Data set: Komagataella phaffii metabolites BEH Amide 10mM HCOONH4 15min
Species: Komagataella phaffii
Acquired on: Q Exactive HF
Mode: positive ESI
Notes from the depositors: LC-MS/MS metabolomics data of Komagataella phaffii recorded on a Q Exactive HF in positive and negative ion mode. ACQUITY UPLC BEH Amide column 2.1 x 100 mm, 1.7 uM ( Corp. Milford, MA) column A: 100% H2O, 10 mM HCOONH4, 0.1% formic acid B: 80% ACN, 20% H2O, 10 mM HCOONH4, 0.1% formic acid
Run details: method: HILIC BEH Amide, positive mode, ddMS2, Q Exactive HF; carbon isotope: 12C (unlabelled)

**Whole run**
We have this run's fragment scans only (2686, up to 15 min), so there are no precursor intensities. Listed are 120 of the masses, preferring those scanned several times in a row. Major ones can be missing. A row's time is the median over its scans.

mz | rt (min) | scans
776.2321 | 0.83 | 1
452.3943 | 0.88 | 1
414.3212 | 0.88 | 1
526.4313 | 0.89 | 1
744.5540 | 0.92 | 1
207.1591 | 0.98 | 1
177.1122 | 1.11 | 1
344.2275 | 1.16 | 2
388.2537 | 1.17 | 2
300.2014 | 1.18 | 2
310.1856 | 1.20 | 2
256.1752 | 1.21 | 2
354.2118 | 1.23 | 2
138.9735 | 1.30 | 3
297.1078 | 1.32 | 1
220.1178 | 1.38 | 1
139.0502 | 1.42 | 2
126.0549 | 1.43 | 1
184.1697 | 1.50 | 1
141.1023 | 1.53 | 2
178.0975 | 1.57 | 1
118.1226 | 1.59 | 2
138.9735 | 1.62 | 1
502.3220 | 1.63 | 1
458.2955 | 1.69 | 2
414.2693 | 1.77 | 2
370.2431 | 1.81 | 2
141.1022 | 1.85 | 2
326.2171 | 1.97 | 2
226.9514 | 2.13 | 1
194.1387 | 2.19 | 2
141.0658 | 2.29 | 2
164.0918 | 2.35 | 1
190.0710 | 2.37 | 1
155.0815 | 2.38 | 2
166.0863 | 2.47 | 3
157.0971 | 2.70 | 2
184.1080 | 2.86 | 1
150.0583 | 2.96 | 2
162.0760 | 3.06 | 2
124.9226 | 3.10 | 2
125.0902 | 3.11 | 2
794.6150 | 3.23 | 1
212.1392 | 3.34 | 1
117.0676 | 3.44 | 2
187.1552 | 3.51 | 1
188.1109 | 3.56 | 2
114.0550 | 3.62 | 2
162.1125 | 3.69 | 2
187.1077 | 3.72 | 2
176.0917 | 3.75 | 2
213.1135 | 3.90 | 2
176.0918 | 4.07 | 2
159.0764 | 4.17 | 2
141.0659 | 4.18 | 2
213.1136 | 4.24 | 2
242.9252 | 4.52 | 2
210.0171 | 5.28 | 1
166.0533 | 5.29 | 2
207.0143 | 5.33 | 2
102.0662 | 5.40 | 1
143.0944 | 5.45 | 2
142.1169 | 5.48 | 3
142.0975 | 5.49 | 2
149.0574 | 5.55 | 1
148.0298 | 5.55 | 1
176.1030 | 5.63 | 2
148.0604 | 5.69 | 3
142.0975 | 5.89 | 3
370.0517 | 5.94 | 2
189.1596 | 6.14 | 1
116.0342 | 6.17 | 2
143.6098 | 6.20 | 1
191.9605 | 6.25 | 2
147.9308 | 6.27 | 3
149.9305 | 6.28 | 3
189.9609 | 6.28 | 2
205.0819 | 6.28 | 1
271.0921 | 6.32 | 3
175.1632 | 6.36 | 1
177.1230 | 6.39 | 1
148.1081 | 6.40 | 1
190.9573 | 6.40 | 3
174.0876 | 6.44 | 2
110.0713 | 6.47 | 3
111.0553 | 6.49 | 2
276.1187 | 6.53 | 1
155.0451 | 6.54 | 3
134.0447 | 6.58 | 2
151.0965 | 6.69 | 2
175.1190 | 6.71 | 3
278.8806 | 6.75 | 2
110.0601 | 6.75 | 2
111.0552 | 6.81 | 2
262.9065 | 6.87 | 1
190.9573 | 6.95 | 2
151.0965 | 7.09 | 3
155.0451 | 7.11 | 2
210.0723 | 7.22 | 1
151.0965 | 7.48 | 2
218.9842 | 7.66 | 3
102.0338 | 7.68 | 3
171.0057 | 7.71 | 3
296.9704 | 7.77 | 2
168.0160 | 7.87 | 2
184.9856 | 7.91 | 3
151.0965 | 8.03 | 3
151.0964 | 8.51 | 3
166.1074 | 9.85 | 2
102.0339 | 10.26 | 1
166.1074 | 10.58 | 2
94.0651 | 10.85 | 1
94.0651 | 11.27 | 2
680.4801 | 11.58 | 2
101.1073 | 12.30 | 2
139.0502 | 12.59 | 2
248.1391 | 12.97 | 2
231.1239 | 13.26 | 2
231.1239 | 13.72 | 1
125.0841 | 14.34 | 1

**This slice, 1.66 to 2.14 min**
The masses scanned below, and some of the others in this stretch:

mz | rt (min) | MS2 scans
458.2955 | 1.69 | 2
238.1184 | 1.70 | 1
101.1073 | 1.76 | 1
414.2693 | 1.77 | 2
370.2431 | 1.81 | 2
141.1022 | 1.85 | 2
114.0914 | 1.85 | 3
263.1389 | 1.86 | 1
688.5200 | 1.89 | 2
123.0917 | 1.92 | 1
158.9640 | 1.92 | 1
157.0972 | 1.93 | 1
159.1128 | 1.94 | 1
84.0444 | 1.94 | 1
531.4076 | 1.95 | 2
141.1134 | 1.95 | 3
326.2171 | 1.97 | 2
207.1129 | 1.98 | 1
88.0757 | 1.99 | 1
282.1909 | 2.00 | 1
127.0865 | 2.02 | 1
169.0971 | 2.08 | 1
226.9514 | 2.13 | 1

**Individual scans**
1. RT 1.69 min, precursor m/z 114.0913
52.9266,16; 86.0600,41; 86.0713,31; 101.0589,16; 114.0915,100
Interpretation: C6H12NO+; most likely C6H11NO as [M+H]+. No structure assigned.

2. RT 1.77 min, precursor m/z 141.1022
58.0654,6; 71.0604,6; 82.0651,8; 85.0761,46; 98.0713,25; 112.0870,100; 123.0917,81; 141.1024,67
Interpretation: C7H13N2O+; most likely C7H12N2O as [M+H]+. No structure assigned.
Annotated peaks:
- 141.1024: precursor
- 123.0917: C7H11N2+ (H2O lost)
- 85.0761: C4H9N2+ (C3H4O lost)
- 82.0651: C5H8N+ (C2H5NO lost)
- 71.0604: C3H7N2+ (C4H6O lost)
- 58.0654: C3H8N+ (C4H5NO lost)

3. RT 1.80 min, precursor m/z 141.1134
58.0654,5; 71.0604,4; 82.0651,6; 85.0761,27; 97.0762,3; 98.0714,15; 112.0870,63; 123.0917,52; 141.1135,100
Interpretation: [M+H]+ of C6H12N4; best candidate, uncertain: Methenamine, C1N2CN3CN1CN(C2)C3.
Annotated peaks:
- 141.1135: precursor
- 112.0870: C5H10N3+ (CH3N lost)
- 98.0714: C4H8N3+ (C2H5N lost)
- 97.0762: C5H9N2+ (CH4N2 lost)
- 85.0761: C4H9N2+ (C2H4N2 lost)
- 82.0651: C5H8N+ (CH5N3 lost)
- 71.0604: C3H7N2+ (C3H6N2 lost)
- 58.0654: C3H8N+ (C3H5N3 lost)
Structure candidates for C6H12N4 [M+H]+, most likely first:
- Methenamine, C1N2CN3CN1CN(C2)C3, p=0.57
- 1,3,5-triazatricyclo[3.3.1.03,7]nonan-7-amine, NC12CN3CN(CN1C3)C2, p=0.05
- 1,2,3,4,5,6,7,8-octahydropyrazino[2,3-b]pyrazine, C1CNC2=C(N1)NCCN2, p=0.05
- not listed, p=0.33

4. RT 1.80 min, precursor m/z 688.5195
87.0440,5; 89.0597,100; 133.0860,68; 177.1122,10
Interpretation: C34H74NO12+; most likely C34H70O12 as [M+NH4]+. No structure assigned.
Annotated peaks:
- 177.1122: C8H17O4+
- 133.0860: C6H13O3+
- 89.0597: C4H9O2+
- 87.0440: C4H7O2+
Structure candidates for C34H70O12 [M+NH4]+, most likely first:
- CCCCCCCCCCCCOCCOCCOCCOCCOCCOCCOCCOCCOCCOCCOCCO, p=0.19
- CCCCCCCCCCC(C)OCCOCCOCCOCCOCCOCCOCCOCCOCCOCCOCCO (in silico), p=0.04
- not listed, p=0.77

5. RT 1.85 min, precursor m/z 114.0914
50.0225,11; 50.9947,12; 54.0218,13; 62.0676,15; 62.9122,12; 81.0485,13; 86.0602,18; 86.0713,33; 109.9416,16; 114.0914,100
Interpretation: Ion formula probably C6H12NO+.

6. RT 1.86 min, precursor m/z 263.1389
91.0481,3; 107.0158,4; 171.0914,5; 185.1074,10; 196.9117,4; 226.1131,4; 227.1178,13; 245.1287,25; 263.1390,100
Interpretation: C14H19N2O3+; most likely C14H18N2O3 as [M+H]+. No structure assigned.
Annotated peaks:
- 263.1390: precursor
- 245.1287: C14H17N2O2+ (H2O lost)
- 227.1178: C14H15N2O+ (2 H2O lost)
- 185.1074: C12H13N2+ (C2H6O3 lost)
- 171.0914: C11H11N2+ (C3H8O3 lost)

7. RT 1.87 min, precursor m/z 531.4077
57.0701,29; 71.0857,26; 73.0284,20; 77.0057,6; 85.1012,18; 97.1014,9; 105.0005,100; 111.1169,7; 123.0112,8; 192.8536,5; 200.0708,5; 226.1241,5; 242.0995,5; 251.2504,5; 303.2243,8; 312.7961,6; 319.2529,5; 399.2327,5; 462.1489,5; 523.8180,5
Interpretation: [M+H]+ of C30H58O5S; probably CCCCCCCCCCCCOC(=O)CCSCCC(=O)OCCCCCCC(O)CCCCC or a near isomer. Likely class: Carboxylic acids and derivatives.
Annotated peaks:
- 123.0112: C3H7O3S+
- 111.1169: C8H15+
- 105.0005: C3H5O2S+
- 97.1014: C7H13+
- 85.1012: C6H13+
- 77.0057: C2H5OS+
- 73.0284: C3H5O2+
- 71.0857: C5H11+
- 57.0701: C4H9+

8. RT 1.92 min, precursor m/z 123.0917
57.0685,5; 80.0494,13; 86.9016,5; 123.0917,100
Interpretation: C7H11N2+; most likely C7H10N2 as [M+H]+. No structure assigned.
Annotated peaks:
- 123.0917: precursor
- 80.0494: C5H6N+ (C2H5N lost)

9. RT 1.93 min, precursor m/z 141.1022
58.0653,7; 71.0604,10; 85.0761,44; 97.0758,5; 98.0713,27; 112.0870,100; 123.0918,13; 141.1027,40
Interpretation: C7H13N2O+; most likely C7H12N2O as [M+H]+. No structure assigned.

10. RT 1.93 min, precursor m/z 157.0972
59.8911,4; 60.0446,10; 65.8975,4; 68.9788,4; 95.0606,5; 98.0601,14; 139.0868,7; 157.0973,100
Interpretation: C7H13N2O2+; most likely C7H12N2O2 as [M+H]+. No structure assigned.
Annotated peaks:
- 157.0973: precursor
- 139.0868: C7H11N2O+ (H2O lost)
- 98.0601: C5H8NO+ (C2H5NO lost)
- 95.0606: C5H7N2+ (C2H6O2 lost)
- 60.0446: C2H6NO+ (C5H7NO lost)

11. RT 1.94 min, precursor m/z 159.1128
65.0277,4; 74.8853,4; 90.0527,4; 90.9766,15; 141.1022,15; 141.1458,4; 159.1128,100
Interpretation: The ion is C7H15N2O2+. This ion alone may not settle the call.

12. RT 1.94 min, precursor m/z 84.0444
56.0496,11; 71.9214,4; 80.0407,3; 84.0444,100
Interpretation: C4H6NO+; most likely C4H5NO as [M+H]+. No structure assigned.
Annotated peaks:
- 84.0444: precursor
- 56.0496: C3H6N+ (CO lost)

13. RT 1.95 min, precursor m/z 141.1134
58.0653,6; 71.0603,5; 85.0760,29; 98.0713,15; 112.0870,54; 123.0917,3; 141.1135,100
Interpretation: C6H12N4, seen as [M+H]+. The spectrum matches Methenamine, C1N2CN3CN1CN(C2)C3 (MSI level 2).
Annotated peaks:
- 141.1135: precursor
- 112.0870: C5H10N3+ (CH3N lost)
- 98.0713: C4H8N3+ (C2H5N lost)
- 85.0760: C4H9N2+ (C2H4N2 lost)
- 71.0603: C3H7N2+ (C3H6N2 lost)
- 58.0653: C3H8N+ (C3H5N3 lost)

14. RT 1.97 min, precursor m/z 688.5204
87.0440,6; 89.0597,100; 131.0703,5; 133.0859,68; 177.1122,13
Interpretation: C34H74NO12+; most likely C34H70O12 as [M+NH4]+. No structure assigned.
Annotated peaks:
- 177.1122: C8H17O4+
- 133.0859: C6H13O3+
- 131.0703: C6H11O3+
- 89.0597: C4H9O2+
- 87.0440: C4H7O2+
Structure candidates for C34H70O12 [M+NH4]+, most likely first:
- CCCCCCCCCCCCOCCOCCOCCOCCOCCOCCOCCOCCOCCOCCOCCO, p=0.19
- CCCCCCCCCCC(C)OCCOCCOCCOCCOCCOCCOCCOCCOCCOCCOCCO (in silico), p=0.04
- not listed, p=0.77

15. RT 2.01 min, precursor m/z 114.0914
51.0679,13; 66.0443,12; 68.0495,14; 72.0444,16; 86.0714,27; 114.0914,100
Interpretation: C6H12NO+; most likely C6H11NO as [M+H]+. No structure assigned.

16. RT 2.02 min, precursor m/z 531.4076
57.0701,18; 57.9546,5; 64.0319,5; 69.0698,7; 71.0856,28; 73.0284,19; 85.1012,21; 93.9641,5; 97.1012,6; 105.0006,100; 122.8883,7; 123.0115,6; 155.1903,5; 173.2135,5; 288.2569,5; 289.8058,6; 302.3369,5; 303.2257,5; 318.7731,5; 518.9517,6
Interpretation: [M+H]+ of C30H58O5S; probably CCCCCCCCCCCCOC(=O)CCSCCC(=O)OCCCCCCC(O)CCCCC or a near isomer.
Annotated peaks:
- 123.0115: C3H7O3S+
- 105.0006: C3H5O2S+
- 97.1012: C7H13+
- 85.1012: C6H13+
- 73.0284: C3H5O2+
- 71.0856: C5H11+
- 69.0698: C5H9+
- 57.0701: C4H9+

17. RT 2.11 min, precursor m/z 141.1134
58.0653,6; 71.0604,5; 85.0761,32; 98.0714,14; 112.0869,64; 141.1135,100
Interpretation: [M+H]+, C6H12N4, C1N2CN3CN1CN(C2)C3, Methenamine [level 2].
Annotated peaks:
- 141.1135: precursor
- 112.0869: C5H10N3+ (CH3N lost)
- 98.0714: C4H8N3+ (C2H5N lost)
- 85.0761: C4H9N2+ (C2H4N2 lost)
- 71.0604: C3H7N2+ (C3H6N2 lost)
- 58.0653: C3H8N+ (C3H5N3 lost)

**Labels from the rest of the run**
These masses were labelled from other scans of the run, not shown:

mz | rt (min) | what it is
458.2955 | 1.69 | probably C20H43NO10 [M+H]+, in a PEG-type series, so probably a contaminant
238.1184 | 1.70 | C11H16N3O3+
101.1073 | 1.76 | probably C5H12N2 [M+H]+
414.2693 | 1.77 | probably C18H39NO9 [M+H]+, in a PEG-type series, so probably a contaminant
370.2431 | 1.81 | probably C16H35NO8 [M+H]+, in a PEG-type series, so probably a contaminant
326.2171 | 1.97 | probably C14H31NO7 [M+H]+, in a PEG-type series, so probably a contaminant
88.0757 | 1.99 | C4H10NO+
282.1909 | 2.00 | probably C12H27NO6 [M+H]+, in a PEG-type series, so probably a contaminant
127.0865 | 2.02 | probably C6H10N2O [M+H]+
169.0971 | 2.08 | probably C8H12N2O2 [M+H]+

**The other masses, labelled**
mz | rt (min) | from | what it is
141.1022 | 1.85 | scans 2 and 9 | probably C7H12N2O [M+H]+
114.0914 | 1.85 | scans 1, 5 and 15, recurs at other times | probably C6H11NO [M+H]+ (perhaps background, or a peak's tail)
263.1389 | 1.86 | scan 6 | probably C14H18N2O3 [M+H]+
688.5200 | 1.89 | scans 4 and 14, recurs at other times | probably C34H70O12 [M+NH4]+ (perhaps background, or a peak's tail)
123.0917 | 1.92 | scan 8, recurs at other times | probably C7H10N2 [M+H]+ (perhaps background, or a peak's tail)
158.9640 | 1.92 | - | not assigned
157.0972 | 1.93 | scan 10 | probably C7H12N2O2 [M+H]+
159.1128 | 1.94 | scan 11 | probably C7H15N2O2+
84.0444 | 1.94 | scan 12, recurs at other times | probably C4H5NO [M+H]+ (perhaps background, or a peak's tail)
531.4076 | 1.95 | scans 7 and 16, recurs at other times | likely CCCCCCCCCCCCOC(=O)CCSCCC(=O)OCCCCCCC(O)CCCCC or an isomer, C30H58O5S [M+H]+, usually a lab contaminant (perhaps background, or a peak's tail)
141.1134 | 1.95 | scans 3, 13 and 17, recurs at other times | putatively Methenamine, C6H12N4 [M+H]+, usually a lab contaminant (perhaps background, or a peak's tail)
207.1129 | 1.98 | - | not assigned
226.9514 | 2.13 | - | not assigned